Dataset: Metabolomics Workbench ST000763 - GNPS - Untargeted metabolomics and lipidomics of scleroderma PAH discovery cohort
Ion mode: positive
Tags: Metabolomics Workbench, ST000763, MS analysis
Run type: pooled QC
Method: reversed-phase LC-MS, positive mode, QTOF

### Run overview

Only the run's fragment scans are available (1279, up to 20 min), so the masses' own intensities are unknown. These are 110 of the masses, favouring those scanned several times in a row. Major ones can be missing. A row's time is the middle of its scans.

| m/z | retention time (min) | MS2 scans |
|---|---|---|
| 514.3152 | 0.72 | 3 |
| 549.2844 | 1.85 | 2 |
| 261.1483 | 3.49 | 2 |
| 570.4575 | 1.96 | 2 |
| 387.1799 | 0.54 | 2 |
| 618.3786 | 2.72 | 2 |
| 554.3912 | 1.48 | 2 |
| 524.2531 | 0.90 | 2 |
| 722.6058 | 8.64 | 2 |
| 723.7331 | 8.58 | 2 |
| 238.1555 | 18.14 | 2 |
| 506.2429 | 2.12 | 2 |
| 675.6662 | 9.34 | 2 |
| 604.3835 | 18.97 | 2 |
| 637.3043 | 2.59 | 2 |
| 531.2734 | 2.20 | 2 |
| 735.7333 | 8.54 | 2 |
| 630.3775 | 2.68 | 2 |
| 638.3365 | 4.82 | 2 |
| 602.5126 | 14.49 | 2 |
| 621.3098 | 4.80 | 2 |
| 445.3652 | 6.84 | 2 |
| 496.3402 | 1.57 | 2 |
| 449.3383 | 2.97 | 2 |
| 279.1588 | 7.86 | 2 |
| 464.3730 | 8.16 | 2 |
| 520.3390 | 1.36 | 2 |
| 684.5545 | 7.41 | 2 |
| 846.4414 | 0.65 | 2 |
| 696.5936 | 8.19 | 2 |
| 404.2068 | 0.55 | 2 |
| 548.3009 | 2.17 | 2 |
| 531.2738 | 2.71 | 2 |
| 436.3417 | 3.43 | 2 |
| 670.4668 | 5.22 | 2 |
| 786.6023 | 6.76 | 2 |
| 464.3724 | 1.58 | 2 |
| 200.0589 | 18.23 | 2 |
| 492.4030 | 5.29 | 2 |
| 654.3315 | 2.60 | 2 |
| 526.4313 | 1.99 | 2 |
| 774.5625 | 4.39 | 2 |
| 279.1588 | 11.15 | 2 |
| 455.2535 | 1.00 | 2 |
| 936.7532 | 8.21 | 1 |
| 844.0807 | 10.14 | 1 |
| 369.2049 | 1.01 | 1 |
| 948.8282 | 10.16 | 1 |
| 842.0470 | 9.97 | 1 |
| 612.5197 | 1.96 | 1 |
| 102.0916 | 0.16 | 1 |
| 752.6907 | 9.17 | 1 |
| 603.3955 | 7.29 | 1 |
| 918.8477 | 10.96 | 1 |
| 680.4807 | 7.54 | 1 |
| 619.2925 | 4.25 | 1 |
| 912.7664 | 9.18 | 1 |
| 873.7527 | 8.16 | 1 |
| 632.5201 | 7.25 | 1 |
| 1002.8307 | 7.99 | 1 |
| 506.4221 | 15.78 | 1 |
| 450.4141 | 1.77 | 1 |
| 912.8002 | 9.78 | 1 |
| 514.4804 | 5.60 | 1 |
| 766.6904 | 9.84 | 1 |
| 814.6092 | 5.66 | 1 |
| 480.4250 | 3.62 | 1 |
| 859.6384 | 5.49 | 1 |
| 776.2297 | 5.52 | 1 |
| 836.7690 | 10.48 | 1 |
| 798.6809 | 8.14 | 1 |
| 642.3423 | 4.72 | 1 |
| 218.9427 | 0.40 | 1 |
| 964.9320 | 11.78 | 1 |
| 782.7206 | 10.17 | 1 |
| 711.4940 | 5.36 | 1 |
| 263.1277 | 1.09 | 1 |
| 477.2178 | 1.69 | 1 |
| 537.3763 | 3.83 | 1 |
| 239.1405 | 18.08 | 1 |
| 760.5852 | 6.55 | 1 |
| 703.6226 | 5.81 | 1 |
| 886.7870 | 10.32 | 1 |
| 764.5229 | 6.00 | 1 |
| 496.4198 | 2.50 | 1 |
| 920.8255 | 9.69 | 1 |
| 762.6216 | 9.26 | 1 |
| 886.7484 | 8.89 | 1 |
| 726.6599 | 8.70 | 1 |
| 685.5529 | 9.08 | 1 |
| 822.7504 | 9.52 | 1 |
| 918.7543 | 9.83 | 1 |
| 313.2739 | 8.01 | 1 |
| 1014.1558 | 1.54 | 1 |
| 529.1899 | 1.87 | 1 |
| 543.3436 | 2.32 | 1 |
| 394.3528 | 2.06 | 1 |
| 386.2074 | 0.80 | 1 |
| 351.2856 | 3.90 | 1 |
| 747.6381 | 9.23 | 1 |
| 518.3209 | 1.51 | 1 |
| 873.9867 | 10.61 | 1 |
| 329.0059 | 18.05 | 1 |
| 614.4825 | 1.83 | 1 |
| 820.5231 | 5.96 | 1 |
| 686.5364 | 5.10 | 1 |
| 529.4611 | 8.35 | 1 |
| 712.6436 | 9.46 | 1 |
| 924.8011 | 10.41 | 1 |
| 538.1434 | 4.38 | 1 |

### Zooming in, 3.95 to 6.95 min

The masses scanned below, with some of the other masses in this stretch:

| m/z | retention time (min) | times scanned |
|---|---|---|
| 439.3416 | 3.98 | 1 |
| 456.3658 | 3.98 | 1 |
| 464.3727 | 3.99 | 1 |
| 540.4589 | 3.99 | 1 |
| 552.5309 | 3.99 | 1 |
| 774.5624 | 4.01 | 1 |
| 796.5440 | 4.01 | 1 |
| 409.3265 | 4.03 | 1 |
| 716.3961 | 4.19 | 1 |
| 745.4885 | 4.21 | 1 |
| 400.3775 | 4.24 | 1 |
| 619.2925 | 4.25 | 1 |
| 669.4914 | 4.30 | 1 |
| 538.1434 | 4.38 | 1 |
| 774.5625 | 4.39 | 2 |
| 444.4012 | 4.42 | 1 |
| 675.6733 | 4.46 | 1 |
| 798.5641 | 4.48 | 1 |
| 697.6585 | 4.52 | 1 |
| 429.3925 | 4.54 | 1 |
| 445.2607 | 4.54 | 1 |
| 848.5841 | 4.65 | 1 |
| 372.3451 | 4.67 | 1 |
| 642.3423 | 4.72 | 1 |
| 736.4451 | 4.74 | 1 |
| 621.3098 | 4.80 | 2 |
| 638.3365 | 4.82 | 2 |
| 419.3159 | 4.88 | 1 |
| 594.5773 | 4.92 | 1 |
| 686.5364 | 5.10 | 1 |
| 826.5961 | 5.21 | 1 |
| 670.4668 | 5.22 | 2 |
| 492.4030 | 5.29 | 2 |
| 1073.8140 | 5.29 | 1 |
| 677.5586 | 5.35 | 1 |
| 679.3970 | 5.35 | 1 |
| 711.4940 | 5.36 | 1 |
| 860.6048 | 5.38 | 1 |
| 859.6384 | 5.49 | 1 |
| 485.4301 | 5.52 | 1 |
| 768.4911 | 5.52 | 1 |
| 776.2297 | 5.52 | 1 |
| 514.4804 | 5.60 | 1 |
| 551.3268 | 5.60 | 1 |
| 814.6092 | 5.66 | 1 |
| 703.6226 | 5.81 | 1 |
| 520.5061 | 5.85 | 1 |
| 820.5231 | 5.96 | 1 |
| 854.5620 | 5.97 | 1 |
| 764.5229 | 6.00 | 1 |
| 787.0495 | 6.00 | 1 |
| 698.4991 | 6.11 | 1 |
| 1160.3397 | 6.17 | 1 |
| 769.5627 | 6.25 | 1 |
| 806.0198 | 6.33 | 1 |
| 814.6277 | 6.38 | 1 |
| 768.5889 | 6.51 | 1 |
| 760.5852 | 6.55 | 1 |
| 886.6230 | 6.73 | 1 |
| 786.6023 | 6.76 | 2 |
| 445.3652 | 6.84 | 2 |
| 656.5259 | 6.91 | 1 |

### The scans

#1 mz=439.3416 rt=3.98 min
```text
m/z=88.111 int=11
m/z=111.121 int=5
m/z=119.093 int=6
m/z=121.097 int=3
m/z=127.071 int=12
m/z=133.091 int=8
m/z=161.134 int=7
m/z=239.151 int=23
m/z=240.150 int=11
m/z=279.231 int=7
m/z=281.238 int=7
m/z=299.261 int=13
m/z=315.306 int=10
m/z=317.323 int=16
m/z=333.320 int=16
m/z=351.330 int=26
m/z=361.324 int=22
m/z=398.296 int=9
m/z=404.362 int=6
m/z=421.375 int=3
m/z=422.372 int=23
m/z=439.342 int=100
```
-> Best ion formula, uncertain: C26H47O5+. This scan alone may not settle the call.

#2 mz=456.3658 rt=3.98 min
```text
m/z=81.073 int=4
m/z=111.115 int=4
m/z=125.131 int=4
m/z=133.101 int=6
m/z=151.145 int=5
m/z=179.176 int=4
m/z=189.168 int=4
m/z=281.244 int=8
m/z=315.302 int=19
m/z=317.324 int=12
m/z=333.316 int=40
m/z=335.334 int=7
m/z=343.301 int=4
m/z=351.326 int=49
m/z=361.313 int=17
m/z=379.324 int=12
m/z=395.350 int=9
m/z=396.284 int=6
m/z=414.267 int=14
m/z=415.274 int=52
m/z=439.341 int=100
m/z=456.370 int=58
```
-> C26H50NO5+; most likely C26H46O5 as [M+NH4]+. No structure assigned. Confidence 0.88.
Candidates for C26H46O5 [M+NH4]+, with the chance of each: CCCCCCCCCCCCCCCCCC=C1CC(CO)(COC(C)=O)OC1=O 23% | not listed 77%
Fragment ions: 456.370 C26H50NO5+ (precursor) | 439.341 C26H47O5+ (NH3 lost) | 379.324 C24H43O3+ (C2H7NO2 lost) | 361.313 C24H41O2+ | 351.326 C23H43O2+ (C3H7NO3 lost) | 343.301 C24H39O+ | 335.334 C23H43O+ (C3H7NO4 lost) | 333.316 C23H41O+ (C3H9NO4 lost) | 133.101 C10H13+

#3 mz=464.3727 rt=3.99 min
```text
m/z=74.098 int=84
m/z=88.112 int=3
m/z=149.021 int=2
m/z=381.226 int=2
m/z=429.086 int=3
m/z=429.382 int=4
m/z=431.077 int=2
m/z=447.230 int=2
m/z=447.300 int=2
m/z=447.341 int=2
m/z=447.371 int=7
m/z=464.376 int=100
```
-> Best ion formula, uncertain: C28H50NO4+. This scan alone may not settle the call.

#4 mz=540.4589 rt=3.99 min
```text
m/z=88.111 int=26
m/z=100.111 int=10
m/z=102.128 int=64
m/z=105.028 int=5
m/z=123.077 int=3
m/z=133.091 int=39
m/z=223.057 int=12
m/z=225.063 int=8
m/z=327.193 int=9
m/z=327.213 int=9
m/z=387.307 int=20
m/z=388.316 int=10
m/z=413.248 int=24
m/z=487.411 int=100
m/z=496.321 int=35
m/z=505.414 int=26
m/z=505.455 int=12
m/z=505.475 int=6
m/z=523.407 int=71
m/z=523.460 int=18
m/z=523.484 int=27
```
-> Best ion formula, uncertain: C32H62NO5+. This scan alone may not settle the call.

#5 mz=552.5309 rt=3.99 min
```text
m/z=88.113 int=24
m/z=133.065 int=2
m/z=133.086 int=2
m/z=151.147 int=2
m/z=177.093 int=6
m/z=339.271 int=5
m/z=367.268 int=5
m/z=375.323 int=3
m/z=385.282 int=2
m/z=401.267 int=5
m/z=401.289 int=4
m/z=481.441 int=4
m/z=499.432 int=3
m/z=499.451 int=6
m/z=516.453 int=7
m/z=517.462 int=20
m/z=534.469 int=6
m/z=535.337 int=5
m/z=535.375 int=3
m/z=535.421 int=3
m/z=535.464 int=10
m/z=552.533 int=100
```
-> Fragments with one fitting formula: 88.113 C5H14N+.

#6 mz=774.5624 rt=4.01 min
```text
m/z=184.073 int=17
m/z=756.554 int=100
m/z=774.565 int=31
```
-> Probably PC 34:2;O, C42H80NO9P, as [M+H]+. Confidence 0.75.
Fragment ions: 774.565 C42H81NO9P+ (precursor) | 756.554 C42H79NO8P+ (H2O lost)

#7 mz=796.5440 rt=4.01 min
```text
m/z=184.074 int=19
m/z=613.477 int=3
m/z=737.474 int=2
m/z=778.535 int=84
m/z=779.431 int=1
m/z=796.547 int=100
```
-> Comes out with scan 6, and the two masses fit one molecule, C42H80NO9P, as [M+H]+ there and [M+Na]+ here. Going by this scan only: Best ion formula, uncertain: C44H79NO9P+. This scan alone may not settle the call.

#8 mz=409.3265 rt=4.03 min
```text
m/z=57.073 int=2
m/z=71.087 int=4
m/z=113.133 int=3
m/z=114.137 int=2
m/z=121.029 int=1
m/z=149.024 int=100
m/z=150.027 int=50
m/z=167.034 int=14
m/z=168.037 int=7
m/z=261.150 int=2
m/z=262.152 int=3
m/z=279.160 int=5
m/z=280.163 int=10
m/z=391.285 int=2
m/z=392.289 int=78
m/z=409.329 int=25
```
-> Best ion formula, uncertain: C23H46NaO4+. This ion alone may not settle the call.

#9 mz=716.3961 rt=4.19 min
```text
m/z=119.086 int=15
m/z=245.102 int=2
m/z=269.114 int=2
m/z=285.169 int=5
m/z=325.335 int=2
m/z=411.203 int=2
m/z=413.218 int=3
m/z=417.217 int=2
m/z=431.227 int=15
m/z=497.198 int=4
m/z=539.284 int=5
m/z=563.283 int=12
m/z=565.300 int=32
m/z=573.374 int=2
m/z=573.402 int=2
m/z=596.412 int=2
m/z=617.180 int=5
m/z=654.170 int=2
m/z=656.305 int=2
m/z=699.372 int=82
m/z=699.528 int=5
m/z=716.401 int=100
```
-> Mass differences fit NH3 to 699.372. Fragments with one fitting formula: 119.086 C9H11+. Formula candidates: C34H58N3O13+ 0.34; C37H59NNaO11+ 0.09.

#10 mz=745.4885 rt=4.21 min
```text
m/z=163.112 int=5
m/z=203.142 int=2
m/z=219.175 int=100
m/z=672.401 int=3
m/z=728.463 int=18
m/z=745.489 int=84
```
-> [M+NH4]+ of C44H61N3O6; best candidate, uncertain: CC(C)(C)c1cc(Cn2c(=O)n(Cc3cc(C(C)(C)C)c(O)c(C(C)(C)C)c3)c(=O)n(Cc3cc(C(C)(C)C)c(O)c(C(C)(C)C)c3)c2=O)ccc1O. Confidence 0.67. Likely class: Benzene and substituted derivatives.
Candidates for C44H61N3O6 [M+NH4]+, with the chance of each: CC(C)(C)c1cc(Cn2c(=O)n(Cc3cc(C(C)(C)C)c(O)c(C(C)(C)C)c3)c(=O)n(Cc3cc(C(C)(C)C)c(O)c(C(C)(C)C)c3)c2=O)ccc1O 67% | not listed 33%
Fragment ions: 745.489 C44H65N4O6+ (precursor) | 728.463 C44H62N3O6+ (NH3 lost) | 219.175 C15H23O+ | 163.112 C11H15O+

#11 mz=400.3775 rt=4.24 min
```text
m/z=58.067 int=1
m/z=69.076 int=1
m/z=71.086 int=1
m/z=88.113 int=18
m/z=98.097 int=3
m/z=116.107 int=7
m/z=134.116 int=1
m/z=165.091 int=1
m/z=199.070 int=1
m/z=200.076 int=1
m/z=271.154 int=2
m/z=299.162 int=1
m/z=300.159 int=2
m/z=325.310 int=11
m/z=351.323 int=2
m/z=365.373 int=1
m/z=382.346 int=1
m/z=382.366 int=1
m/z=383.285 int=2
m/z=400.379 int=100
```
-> C24H50NO3+; most likely C24H49NO3 as [M+H]+. No structure assigned.

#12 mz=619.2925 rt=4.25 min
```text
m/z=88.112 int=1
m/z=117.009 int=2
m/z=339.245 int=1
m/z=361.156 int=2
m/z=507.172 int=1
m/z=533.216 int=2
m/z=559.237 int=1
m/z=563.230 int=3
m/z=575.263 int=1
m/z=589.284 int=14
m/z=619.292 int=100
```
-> Mass differences fit CH2O to 589.284, C4H8 to 563.230.

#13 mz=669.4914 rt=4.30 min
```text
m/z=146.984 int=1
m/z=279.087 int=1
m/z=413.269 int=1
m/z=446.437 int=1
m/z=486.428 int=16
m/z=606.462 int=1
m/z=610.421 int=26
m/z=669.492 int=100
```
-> Tentatively the lipid SM 30:1;O2 (C35H71N2O6P, [M+Na]+). Confidence 0.53.
Fragment ions: 669.492 C35H71N2NaO6P+ (precursor) | 610.421 C32H62NNaO6P+ (C3H9N lost) | 486.428 C30H57NNaO2+ (C5H14NO4P lost)

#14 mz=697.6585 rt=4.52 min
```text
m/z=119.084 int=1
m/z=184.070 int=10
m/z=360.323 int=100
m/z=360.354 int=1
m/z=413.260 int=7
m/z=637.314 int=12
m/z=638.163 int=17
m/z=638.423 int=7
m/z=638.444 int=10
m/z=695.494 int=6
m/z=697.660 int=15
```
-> The ion is C44H86N2NaO2+. This ion alone may not settle the call. Confidence 0.95.
Fragment ions: 697.660 C44H86N2NaO2+ (precursor) | 360.323 C22H43NNaO+

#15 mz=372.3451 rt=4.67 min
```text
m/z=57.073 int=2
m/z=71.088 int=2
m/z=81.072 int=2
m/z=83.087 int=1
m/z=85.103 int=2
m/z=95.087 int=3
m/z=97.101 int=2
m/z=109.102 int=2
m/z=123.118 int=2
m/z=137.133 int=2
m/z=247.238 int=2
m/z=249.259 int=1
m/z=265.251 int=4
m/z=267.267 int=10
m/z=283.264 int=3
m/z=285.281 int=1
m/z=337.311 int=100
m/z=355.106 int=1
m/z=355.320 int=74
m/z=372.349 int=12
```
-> C22H46NO3+; most likely C22H42O3 as [M+NH4]+. No structure assigned. Confidence 0.94.
Fragment ions: 372.349 C22H46NO3+ (precursor) | 355.320 C22H43O3+ (NH3 lost) | 337.311 C22H41O2+ (H2O + NH3 lost) | 267.267 C18H35O+ (C4H11NO2 lost)

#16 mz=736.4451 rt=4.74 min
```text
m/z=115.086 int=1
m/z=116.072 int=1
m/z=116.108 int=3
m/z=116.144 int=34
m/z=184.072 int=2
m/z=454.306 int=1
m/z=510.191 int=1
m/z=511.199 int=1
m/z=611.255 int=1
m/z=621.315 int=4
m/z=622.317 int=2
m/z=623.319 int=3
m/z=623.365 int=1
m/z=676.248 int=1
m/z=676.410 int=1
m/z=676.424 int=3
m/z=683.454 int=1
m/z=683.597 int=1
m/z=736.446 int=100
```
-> Formula only (level 4): C42H54FN9O2, [M+H]+.
Fragment ions: 736.446 C42H55FN9O2+ (precursor) | 676.424 C40H51FN9+ (C2H4O2 lost) | 621.315 C35H38FN8O2+ (C7H17N lost) | 116.144 C7H18N+ | 116.108 C6H14NO+

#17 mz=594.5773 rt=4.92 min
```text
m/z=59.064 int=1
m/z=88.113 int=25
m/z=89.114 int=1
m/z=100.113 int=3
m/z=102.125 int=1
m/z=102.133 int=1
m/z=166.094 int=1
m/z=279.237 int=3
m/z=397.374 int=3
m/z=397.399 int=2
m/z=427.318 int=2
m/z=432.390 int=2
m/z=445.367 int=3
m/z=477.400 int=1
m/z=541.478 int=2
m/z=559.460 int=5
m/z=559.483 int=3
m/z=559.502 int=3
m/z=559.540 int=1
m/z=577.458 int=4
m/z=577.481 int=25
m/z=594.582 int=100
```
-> Fragments with one fitting formula: 100.113 C6H14N+, 88.113 C5H14N+.

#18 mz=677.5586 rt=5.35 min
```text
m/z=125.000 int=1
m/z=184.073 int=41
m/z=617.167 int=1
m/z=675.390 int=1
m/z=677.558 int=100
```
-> C37H78N2O6P+; most likely C37H77N2O6P as [M+H]+. No structure assigned. Confidence 0.93. Likely class: Sphingolipids.
Fragment ions: 677.558 C37H78N2O6P+ (precursor) | 184.073 C5H15NO4P+

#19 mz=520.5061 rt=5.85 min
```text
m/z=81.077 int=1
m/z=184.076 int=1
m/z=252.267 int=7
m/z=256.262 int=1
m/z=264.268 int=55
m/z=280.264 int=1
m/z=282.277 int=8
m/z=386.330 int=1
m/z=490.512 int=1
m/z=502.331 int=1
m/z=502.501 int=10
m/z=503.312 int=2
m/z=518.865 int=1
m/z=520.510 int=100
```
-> The ion is C34H66NO2+. Confidence 1.00. Likely class: Sphingolipids.
Fragment ions: 520.510 C34H66NO2+ (precursor) | 502.501 C34H64NO+ (H2O lost) | 264.268 C18H34N+

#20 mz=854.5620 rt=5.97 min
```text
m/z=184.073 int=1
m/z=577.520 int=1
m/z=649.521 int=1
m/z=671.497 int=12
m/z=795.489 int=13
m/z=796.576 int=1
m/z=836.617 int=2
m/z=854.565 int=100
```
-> The ion is C48H82NNaO8P+.

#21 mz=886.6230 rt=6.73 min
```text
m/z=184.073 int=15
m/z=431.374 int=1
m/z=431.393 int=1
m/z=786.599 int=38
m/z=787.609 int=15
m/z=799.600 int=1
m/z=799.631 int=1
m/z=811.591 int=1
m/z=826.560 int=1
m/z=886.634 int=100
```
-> Tentatively the lipid PC 42:5 (C50H90NO8P, [M+Na]+). This scan alone may not settle the call. Confidence 0.63.

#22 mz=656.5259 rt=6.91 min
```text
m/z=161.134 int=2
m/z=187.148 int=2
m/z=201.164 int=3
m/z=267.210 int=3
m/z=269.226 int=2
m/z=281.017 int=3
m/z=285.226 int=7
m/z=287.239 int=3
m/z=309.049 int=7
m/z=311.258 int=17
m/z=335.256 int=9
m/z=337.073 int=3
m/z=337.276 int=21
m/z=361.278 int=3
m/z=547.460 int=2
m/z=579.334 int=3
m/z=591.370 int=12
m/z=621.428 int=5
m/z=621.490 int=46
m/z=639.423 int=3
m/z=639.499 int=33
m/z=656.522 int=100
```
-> DG 38:7, C41H66O5, [M+NH4]+; diacylglycerol by its class-specific fragments. Sum composition; the individual chains are not resolved.
Fragment ions: 656.522 C41H70NO5+ (precursor) | 639.499 C41H67O5+ (NH3 lost) | 621.490 C41H65O4+ (H2O + NH3 lost) | 337.276 C21H37O3+ | 311.258 C19H35O3+ | 287.239 C20H31O+ | 269.226 C20H29+ | 267.210 C20H27+ | 201.164 C15H21+

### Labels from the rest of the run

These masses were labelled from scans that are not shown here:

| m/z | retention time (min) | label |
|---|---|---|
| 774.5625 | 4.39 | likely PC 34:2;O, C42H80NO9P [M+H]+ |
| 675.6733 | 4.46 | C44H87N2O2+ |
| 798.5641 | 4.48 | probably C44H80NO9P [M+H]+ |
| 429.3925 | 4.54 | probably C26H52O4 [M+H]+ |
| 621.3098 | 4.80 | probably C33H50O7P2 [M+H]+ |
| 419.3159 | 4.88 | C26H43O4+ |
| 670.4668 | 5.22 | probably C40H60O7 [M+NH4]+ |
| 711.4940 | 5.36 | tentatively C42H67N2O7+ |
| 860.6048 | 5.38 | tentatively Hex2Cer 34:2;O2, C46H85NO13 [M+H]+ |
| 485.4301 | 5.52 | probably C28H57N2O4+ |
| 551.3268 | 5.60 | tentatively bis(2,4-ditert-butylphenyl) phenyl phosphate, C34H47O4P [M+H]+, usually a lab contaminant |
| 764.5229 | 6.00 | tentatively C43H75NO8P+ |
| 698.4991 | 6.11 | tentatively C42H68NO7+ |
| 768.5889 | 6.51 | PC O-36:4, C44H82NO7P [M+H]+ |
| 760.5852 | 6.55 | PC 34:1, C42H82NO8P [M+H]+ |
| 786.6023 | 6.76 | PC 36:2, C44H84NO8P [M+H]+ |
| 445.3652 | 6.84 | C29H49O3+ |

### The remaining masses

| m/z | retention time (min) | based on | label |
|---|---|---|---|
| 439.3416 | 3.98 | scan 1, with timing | probably [M+H]+ of the molecule that gives 456.3658 (C26H46O5) |
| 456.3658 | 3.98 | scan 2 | probably C26H46O5 [M+NH4]+ |
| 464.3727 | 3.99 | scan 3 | tentatively C28H50NO4+ |
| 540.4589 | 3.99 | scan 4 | tentatively C32H62NO5+ |
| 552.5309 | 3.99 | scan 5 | unknown |
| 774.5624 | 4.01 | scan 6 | likely PC 34:2;O, C42H80NO9P [M+H]+ |
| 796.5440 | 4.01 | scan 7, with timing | tentatively C44H79NO9P+, though it may just be [M+Na]+ of the molecule that gives 774.5624 (likely PC 34:2;O) |
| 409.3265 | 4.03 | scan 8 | tentatively C23H46NaO4+ |
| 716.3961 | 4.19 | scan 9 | unknown |
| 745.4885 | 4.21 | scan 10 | tentatively CC(C)(C)c1cc(Cn2c(=O)n(Cc3cc(C(C)(C)C)c(O)c(C(C)(C)C)c3)c(=O)n(Cc3cc(C(C)(C)C)c(O)c(C(C)(C)C)c3)c2=O)ccc1O, C44H61N3O6 [M+NH4]+, usually a lab contaminant |
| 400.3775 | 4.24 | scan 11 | probably C24H49NO3 [M+H]+ |
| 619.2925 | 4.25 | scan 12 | unknown |
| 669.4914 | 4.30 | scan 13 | tentatively SM 30:1;O2, C35H71N2O6P [M+Na]+ |
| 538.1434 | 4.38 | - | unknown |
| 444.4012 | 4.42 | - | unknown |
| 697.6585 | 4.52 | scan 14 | probably C44H86N2NaO2+ |
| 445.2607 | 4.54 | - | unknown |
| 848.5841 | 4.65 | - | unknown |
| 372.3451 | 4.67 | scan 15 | probably C22H42O3 [M+NH4]+ |
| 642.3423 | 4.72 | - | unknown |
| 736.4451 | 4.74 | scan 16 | probably C42H54FN9O2 [M+H]+ |
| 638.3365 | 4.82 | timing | probably [M+NH4]+ of the molecule that gives 621.3098 (C33H50O7P2) |
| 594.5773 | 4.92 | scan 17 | unknown |
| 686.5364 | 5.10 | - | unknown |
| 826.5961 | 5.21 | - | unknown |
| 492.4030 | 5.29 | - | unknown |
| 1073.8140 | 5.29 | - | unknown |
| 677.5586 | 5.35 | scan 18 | probably C37H77N2O6P [M+H]+ |
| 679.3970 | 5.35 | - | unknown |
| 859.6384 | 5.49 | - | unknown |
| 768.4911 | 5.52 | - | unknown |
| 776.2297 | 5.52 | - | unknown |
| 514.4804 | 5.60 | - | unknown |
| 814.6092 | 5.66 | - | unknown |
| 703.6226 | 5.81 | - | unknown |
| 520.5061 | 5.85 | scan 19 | C34H66NO2+ |
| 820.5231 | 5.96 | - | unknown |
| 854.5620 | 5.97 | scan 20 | probably C48H82NNaO8P+ |
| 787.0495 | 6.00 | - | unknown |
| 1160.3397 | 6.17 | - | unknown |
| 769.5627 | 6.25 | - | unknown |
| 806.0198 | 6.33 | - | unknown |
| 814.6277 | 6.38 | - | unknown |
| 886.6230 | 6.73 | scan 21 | tentatively PC 42:5, C50H90NO8P [M+Na]+ |
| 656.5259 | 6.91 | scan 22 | DG 38:7, C41H66O5 [M+NH4]+ |

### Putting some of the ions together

- At 3.98 min, 2 masses probably come from one molecule, C26H46O5: 456.3658 [M+NH4]+ and 439.3416 [M+H]+.
- At 4.80 min, 2 masses probably come from one molecule, C33H50O7P2: 621.3098 [M+H]+ and 638.3365 [M+NH4]+.